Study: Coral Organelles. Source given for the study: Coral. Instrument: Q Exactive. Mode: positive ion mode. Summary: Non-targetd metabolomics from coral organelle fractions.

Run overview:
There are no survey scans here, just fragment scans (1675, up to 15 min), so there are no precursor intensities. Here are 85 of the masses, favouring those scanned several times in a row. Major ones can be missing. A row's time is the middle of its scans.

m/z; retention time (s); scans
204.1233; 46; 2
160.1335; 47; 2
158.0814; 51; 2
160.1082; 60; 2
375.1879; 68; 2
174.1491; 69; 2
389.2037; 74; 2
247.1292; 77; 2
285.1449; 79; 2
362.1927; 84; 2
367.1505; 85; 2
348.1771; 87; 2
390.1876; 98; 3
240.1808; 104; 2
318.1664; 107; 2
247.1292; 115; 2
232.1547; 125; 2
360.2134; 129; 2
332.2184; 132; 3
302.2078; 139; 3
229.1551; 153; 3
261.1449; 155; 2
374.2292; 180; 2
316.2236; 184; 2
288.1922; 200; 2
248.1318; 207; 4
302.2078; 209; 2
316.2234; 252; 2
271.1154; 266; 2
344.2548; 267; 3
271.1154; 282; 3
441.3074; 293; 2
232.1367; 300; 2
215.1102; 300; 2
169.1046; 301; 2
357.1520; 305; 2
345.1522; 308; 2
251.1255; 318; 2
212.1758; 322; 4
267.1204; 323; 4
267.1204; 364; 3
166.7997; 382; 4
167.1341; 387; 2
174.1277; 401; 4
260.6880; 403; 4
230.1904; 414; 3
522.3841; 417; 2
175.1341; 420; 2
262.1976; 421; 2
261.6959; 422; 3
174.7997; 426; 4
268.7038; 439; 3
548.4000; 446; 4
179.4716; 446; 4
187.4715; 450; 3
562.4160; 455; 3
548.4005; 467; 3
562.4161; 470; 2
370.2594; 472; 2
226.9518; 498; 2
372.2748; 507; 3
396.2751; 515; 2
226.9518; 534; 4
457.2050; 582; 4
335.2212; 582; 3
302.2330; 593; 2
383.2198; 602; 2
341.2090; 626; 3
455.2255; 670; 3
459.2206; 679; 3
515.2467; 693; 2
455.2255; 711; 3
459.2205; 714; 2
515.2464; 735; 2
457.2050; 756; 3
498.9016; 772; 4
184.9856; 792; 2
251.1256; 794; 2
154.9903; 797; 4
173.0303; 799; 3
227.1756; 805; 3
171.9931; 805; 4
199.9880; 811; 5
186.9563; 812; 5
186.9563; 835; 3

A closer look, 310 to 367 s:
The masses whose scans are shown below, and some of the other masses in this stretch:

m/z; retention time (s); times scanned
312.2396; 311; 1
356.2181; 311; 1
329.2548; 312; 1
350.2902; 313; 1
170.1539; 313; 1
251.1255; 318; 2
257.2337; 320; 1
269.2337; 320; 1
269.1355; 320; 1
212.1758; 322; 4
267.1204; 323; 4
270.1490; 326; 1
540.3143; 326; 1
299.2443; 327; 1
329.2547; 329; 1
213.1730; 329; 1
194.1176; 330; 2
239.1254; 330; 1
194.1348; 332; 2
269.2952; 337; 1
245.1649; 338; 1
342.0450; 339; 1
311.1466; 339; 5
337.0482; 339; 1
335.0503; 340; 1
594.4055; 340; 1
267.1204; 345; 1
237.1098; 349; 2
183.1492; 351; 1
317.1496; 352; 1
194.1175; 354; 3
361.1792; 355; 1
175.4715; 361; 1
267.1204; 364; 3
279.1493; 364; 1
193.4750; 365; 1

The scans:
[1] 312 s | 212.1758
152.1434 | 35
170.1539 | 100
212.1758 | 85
C11H22N3O+; most likely C11H21N3O as [M+H]+. No structure assigned. (p = 0.82).
Peak assignments: 212.1758 C11H22N3O+ precursor; 170.1539 C10H20NO+ (CH2N2 lost); 152.1434 C10H18N+ (CH4N2O lost)

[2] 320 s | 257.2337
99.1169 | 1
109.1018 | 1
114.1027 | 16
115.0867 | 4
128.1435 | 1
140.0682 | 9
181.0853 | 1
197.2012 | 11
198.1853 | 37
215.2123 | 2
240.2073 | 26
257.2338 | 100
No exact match. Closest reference: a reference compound, CCCC(=O)NCCCCN=C(N)N ([M+H]+ 201.1710), shifted by +56.0626 (+C4H8). (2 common, 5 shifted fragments) So [M+H]+ of C13H28N4O. Treat the relationship as a lead only.
Peak assignments: 257.2338 C13H29N4O+ precursor; 240.2073 C13H26N3O+ (NH3 lost); 215.2123 C12H27N2O+ (CH2N2 lost); 198.1853 C12H24NO+ (CH5N3 lost); 197.2012 C12H25N2+ (CH4N2O lost); 128.1435 C8H18N+; 115.0867 C5H11N2O+; 114.1027 C5H12N3+

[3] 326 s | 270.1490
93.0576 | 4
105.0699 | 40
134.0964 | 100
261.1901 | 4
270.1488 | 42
C17H20NO2+; most likely C17H19NO2 as [M+H]+. No structure assigned. (p = 0.99).
Peak assignments: 270.1488 C17H20NO2+ precursor; 134.0964 C9H12N+; 105.0699 C8H9+
Ranked candidates for C17H19NO2 [M+H]+: 4-[2-(3-phenylprop-2-enylamino)ethyl]benzene-1,2-diol, Oc1ccc(CCNCC=Cc2ccccc2)cc1O: 0.26; 3-phenyl-2-(2-phenylethylamino)propanoic acid, O=C(O)C(Cc1ccccc1)NCCc1ccccc1: 0.08; 2-phenyl-3-(2-phenylethylamino)propanoic acid, O=C(O)C(CNCCc1ccccc1)c1ccccc1: 0.07; none of these: 0.59

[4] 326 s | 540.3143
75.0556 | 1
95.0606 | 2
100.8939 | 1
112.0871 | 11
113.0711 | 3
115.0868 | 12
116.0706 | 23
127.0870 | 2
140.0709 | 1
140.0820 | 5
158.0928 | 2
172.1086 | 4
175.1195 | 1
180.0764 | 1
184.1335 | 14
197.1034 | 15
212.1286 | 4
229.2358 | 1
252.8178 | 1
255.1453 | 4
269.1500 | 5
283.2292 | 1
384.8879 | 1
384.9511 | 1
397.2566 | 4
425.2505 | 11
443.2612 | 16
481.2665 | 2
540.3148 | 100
C24H42N7O7+; most likely C24H41N7O7 as [M+H]+. No structure assigned. (p = 0.96).
Peak assignments: 540.3148 C24H42N7O7+ precursor; 481.2665 C23H37N4O7+ (CH5N3 lost); 443.2612 C19H35N6O6+ (C5H7NO lost); 425.2505 C19H33N6O5+; 397.2566 C18H33N6O4+; 269.1500 C13H21N2O4+; 255.1453 C11H19N4O3+; 212.1286 C11H18NO3+; 197.1034 C8H13N4O2+; 184.1335 C10H18NO2+; 180.0764 C8H10N3O2+; 175.1195 C6H15N4O2+; 172.1086 C7H14N3O2+; 158.0928 C6H12N3O2+; 140.0820 C6H10N3O+; 140.0709 C7H10NO2+; 127.0870 C6H11N2O+; 116.0706 C5H10NO2+; 115.0868 C5H11N2O+; 113.0711 C5H9N2O+; 112.0871 C5H10N3+; 95.0606 C5H7N2+; 75.0556 C2H7N2O+

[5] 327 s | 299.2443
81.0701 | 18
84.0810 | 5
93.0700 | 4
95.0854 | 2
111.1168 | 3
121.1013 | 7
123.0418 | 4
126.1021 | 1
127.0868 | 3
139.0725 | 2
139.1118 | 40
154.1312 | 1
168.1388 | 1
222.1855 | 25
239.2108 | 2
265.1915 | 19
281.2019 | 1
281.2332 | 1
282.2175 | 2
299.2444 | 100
Formula only (level 4): C15H30N4O2, [M+H]+.
Peak assignments: 299.2444 C15H31N4O2+ precursor; 282.2175 C15H28N3O2+ (NH3 lost); 222.1855 C14H24NO+ (CH7N3O lost); 139.1118 C9H15O+; 127.0868 C6H11N2O+; 121.1013 C9H13+; 111.1168 C8H15+; 95.0854 C7H11+; 93.0700 C7H9+; 84.0810 C5H10N+; 81.0701 C6H9+

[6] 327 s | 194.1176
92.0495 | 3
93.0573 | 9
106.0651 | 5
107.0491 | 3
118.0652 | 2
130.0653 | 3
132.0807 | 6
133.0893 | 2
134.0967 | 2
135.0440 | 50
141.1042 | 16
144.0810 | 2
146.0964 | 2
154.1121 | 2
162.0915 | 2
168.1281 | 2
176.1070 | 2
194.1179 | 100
The ion is C11H16NO2+. (p = 0.99).
Peak assignments: 194.1179 C11H16NO2+ precursor; 176.1070 C11H14NO+ (H2O lost); 162.0915 C10H12NO+ (CH4O lost); 146.0964 C10H12N+ (CH4O2 lost); 135.0440 C8H7O2+ (C3H9N lost); 132.0807 C9H10N+ (C2H6O2 lost); 130.0653 C9H8N+; 118.0652 C8H8N+ (C3H8O2 lost); 107.0491 C7H7O+ (C4H9NO lost); 106.0651 C7H8N+ (C4H8O2 lost); 93.0573 C6H7N+•; 92.0495 C6H6N+

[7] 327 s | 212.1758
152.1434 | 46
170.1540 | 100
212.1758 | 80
The ion is C11H22N3O+. (p = 0.98).
Peak assignments: 212.1758 C11H22N3O+ precursor; 170.1540 C10H20NO+ (CH2N2 lost); 152.1434 C10H18N+ (CH4N2O lost)

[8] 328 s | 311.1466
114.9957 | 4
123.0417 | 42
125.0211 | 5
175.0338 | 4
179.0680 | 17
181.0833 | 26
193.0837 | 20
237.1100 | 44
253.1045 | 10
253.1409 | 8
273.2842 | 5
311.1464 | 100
C14H24NaO6+; most likely C14H24O6 as [M+Na]+. No structure assigned. (p = 0.96).
Peak assignments: 311.1464 C14H24NaO6+ precursor; 253.1409 C12H22NaO4+ (C2H2O2 lost); 253.1045 C11H18NaO5+ (C3H6O lost); 237.1100 C11H18NaO4+ (C3H6O2 lost); 193.0837 C9H14NaO3+; 181.0833 C8H14NaO3+; 179.0680 C8H12NaO3+; 125.0211 C4H6NaO3+; 123.0417 C5H8NaO2+

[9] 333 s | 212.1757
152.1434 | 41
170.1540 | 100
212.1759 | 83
The ion is C11H22N3O+. (p = 0.98).
Peak assignments: 212.1759 C11H22N3O+ precursor; 170.1540 C10H20NO+ (CH2N2 lost); 152.1434 C10H18N+ (CH4N2O lost)

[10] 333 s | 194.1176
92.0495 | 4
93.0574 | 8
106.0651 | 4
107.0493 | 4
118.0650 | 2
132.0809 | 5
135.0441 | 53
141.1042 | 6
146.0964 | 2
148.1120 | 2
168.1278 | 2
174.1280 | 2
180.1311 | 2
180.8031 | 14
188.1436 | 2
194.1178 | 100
C11H16NO2+; most likely C11H15NO2 as [M+H]+. No structure assigned. (p = 0.93).
Peak assignments: 194.1178 C11H16NO2+ precursor; 148.1120 C10H14N+ (CH2O2 lost); 135.0441 C8H7O2+ (C3H9N lost); 132.0809 C9H10N+ (C2H6O2 lost); 107.0493 C7H7O+ (C4H9NO lost); 106.0651 C7H8N+ (C4H8O2 lost); 93.0574 C6H7N+•; 92.0495 C6H6N+

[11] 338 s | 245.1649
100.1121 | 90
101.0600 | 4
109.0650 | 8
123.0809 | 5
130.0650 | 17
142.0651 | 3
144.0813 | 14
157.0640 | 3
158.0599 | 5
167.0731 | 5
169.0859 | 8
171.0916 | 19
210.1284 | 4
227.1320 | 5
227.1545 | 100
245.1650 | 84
C15H21N2O+; most likely C15H20N2O as [M+H]+. No structure assigned. (p = 0.98).
Peak assignments: 245.1650 C15H21N2O+ precursor; 227.1545 C15H19N2+ (H2O lost); 171.0916 C11H11N2+ (C4H10O lost); 158.0599 C10H8NO+ (C5H13N lost); 144.0813 C10H10N+; 130.0650 C9H8N+; 123.0809 C8H11O+; 109.0650 C7H9O+; 100.1121 C6H14N+
Ranked candidates for C15H20N2O [M+H]+: 1-(1H-indol-3-yl)-2-(3-methylbutylamino)ethanone, CC(C)CCNCC(=O)c1c[nH]c2ccccc12: 0.50; 1-(1H-indol-3-yl)-2-(pentylamino)ethanone, CCCCCNCC(=O)c1c[nH]c2ccccc12: 0.19; none of these: 0.31

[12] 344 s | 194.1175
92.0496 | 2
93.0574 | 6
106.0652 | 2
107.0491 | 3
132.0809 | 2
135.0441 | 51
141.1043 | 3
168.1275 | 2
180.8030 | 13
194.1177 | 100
C11H16NO2+; most likely C11H15NO2 as [M+H]+. No structure assigned. (p = 0.93).
Peak assignments: 194.1177 C11H16NO2+ precursor; 135.0441 C8H7O2+ (C3H9N lost); 132.0809 C9H10N+ (C2H6O2 lost); 107.0491 C7H7O+ (C4H9NO lost); 106.0652 C7H8N+ (C4H8O2 lost); 93.0574 C6H7N+•; 92.0496 C6H6N+
Ranked candidates for C11H15NO2 [M+H]+: 2-phenyl-2-(propylamino)acetic acid, CCCNC(C(=O)O)c1ccccc1: 0.16; none of these: 0.84

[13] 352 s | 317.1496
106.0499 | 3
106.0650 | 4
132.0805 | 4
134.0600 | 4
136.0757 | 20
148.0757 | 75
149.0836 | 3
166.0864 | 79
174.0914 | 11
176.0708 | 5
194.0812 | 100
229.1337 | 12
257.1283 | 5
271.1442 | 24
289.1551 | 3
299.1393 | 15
C17H21N2O4+; most likely C17H20N2O4 as [M+H]+. No structure assigned. (p = 0.85).
Peak assignments: 299.1393 C17H19N2O3+ (H2O lost); 271.1442 C16H19N2O2+ (CH2O2 lost); 257.1283 C15H17N2O2+ (C2H4O2 lost); 229.1337 C14H17N2O+ (C3H4O3 lost); 194.0812 C10H12NO3+; 176.0708 C10H10NO2+; 174.0914 C11H12NO+; 166.0864 C9H12NO2+; 148.0757 C9H10NO+; 136.0757 C8H10NO+
Ranked candidates for C17H20N2O4 [M+H]+: Cc1c(C=O)[nH]c(Cc2[nH]c(C=O)c(C)c2CCC(=O)O)c1C (in silico): 0.13; Cc1c(C=O)[nH]c(Cc2[nH]c(C=O)c(CCC(=O)O)c2C)c1C (in silico): 0.03; none of these: 0.84

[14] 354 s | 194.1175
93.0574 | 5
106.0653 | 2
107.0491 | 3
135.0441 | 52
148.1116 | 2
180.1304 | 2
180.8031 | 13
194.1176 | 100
The ion is C11H16NO2+. (p = 0.99).
Peak assignments: 194.1176 C11H16NO2+ precursor; 135.0441 C8H7O2+ (C3H9N lost); 107.0491 C7H7O+ (C4H9NO lost)

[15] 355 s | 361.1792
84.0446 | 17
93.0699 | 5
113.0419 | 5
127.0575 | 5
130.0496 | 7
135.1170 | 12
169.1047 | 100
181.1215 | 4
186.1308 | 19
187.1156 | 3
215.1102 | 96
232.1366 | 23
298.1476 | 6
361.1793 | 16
Tentative composition C16H29N2O5S+. (p = 0.51).
Peak assignments: 361.1793 C16H29N2O5S+ precursor; 298.1476 C15H24NO3S+ (CH5NO2 lost); 232.1366 C11H22NO2S+; 215.1102 C11H19O2S+; 186.1308 C10H20NS+; 181.1215 C11H17O2+; 169.1047 C10H17S+; 135.1170 C10H15+; 130.0496 C5H8NO3+; 127.0575 C7H11S+; 113.0419 C6H9S+; 93.0699 C7H9+; 84.0446 C4H6NO+

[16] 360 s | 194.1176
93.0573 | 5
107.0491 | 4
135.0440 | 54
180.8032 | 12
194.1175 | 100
The ion is C11H16NO2+. (p = 1.00).
Peak assignments: 194.1175 C11H16NO2+ precursor; 135.0440 C8H7O2+ (C3H9N lost); 107.0491 C7H7O+ (C4H9NO lost); 93.0573 C6H7N+•

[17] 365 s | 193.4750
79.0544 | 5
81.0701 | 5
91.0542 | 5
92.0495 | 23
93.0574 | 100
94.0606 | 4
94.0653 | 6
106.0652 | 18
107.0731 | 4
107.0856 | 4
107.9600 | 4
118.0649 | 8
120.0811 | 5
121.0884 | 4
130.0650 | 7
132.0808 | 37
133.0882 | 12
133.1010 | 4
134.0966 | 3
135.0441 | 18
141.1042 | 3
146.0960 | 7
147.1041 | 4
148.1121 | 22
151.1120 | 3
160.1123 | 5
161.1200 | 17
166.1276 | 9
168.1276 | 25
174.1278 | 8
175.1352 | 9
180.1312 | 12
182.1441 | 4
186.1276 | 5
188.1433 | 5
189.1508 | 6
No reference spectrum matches. Formula: undetermined.

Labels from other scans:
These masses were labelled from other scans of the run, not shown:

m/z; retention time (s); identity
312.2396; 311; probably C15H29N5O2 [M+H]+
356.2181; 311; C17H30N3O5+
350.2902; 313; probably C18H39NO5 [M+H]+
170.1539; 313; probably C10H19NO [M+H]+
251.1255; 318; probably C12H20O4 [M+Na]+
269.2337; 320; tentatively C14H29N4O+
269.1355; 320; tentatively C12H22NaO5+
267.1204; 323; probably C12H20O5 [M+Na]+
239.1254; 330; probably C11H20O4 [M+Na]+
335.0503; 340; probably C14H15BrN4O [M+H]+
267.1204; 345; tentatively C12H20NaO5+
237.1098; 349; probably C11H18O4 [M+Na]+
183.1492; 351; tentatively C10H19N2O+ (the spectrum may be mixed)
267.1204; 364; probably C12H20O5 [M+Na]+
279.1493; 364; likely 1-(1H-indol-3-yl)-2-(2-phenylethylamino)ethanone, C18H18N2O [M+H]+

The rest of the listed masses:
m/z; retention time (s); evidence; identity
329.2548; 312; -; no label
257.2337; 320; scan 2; probably C13H28N4O [M+H]+
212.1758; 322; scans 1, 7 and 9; probably C11H21N3O [M+H]+
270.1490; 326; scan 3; probably C17H19NO2 [M+H]+
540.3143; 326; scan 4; probably C24H41N7O7 [M+H]+
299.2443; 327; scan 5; probably C15H30N4O2 [M+H]+
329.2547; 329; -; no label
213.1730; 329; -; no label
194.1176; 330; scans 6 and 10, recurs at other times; probably C11H15NO2 [M+H]+ (perhaps background, or a peak's tail)
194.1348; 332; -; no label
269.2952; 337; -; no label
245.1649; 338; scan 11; probably C15H20N2O [M+H]+
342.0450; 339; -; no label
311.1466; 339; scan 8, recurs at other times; probably C14H24O6 [M+Na]+ (perhaps background, or a peak's tail)
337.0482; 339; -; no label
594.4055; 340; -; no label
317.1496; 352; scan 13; probably C17H20N2O4 [M+H]+
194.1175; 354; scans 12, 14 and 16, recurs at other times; probably C11H15NO2 [M+H]+ (perhaps background, or a peak's tail)
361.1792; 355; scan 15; tentatively C16H29N2O5S+
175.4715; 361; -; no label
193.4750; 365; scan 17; no label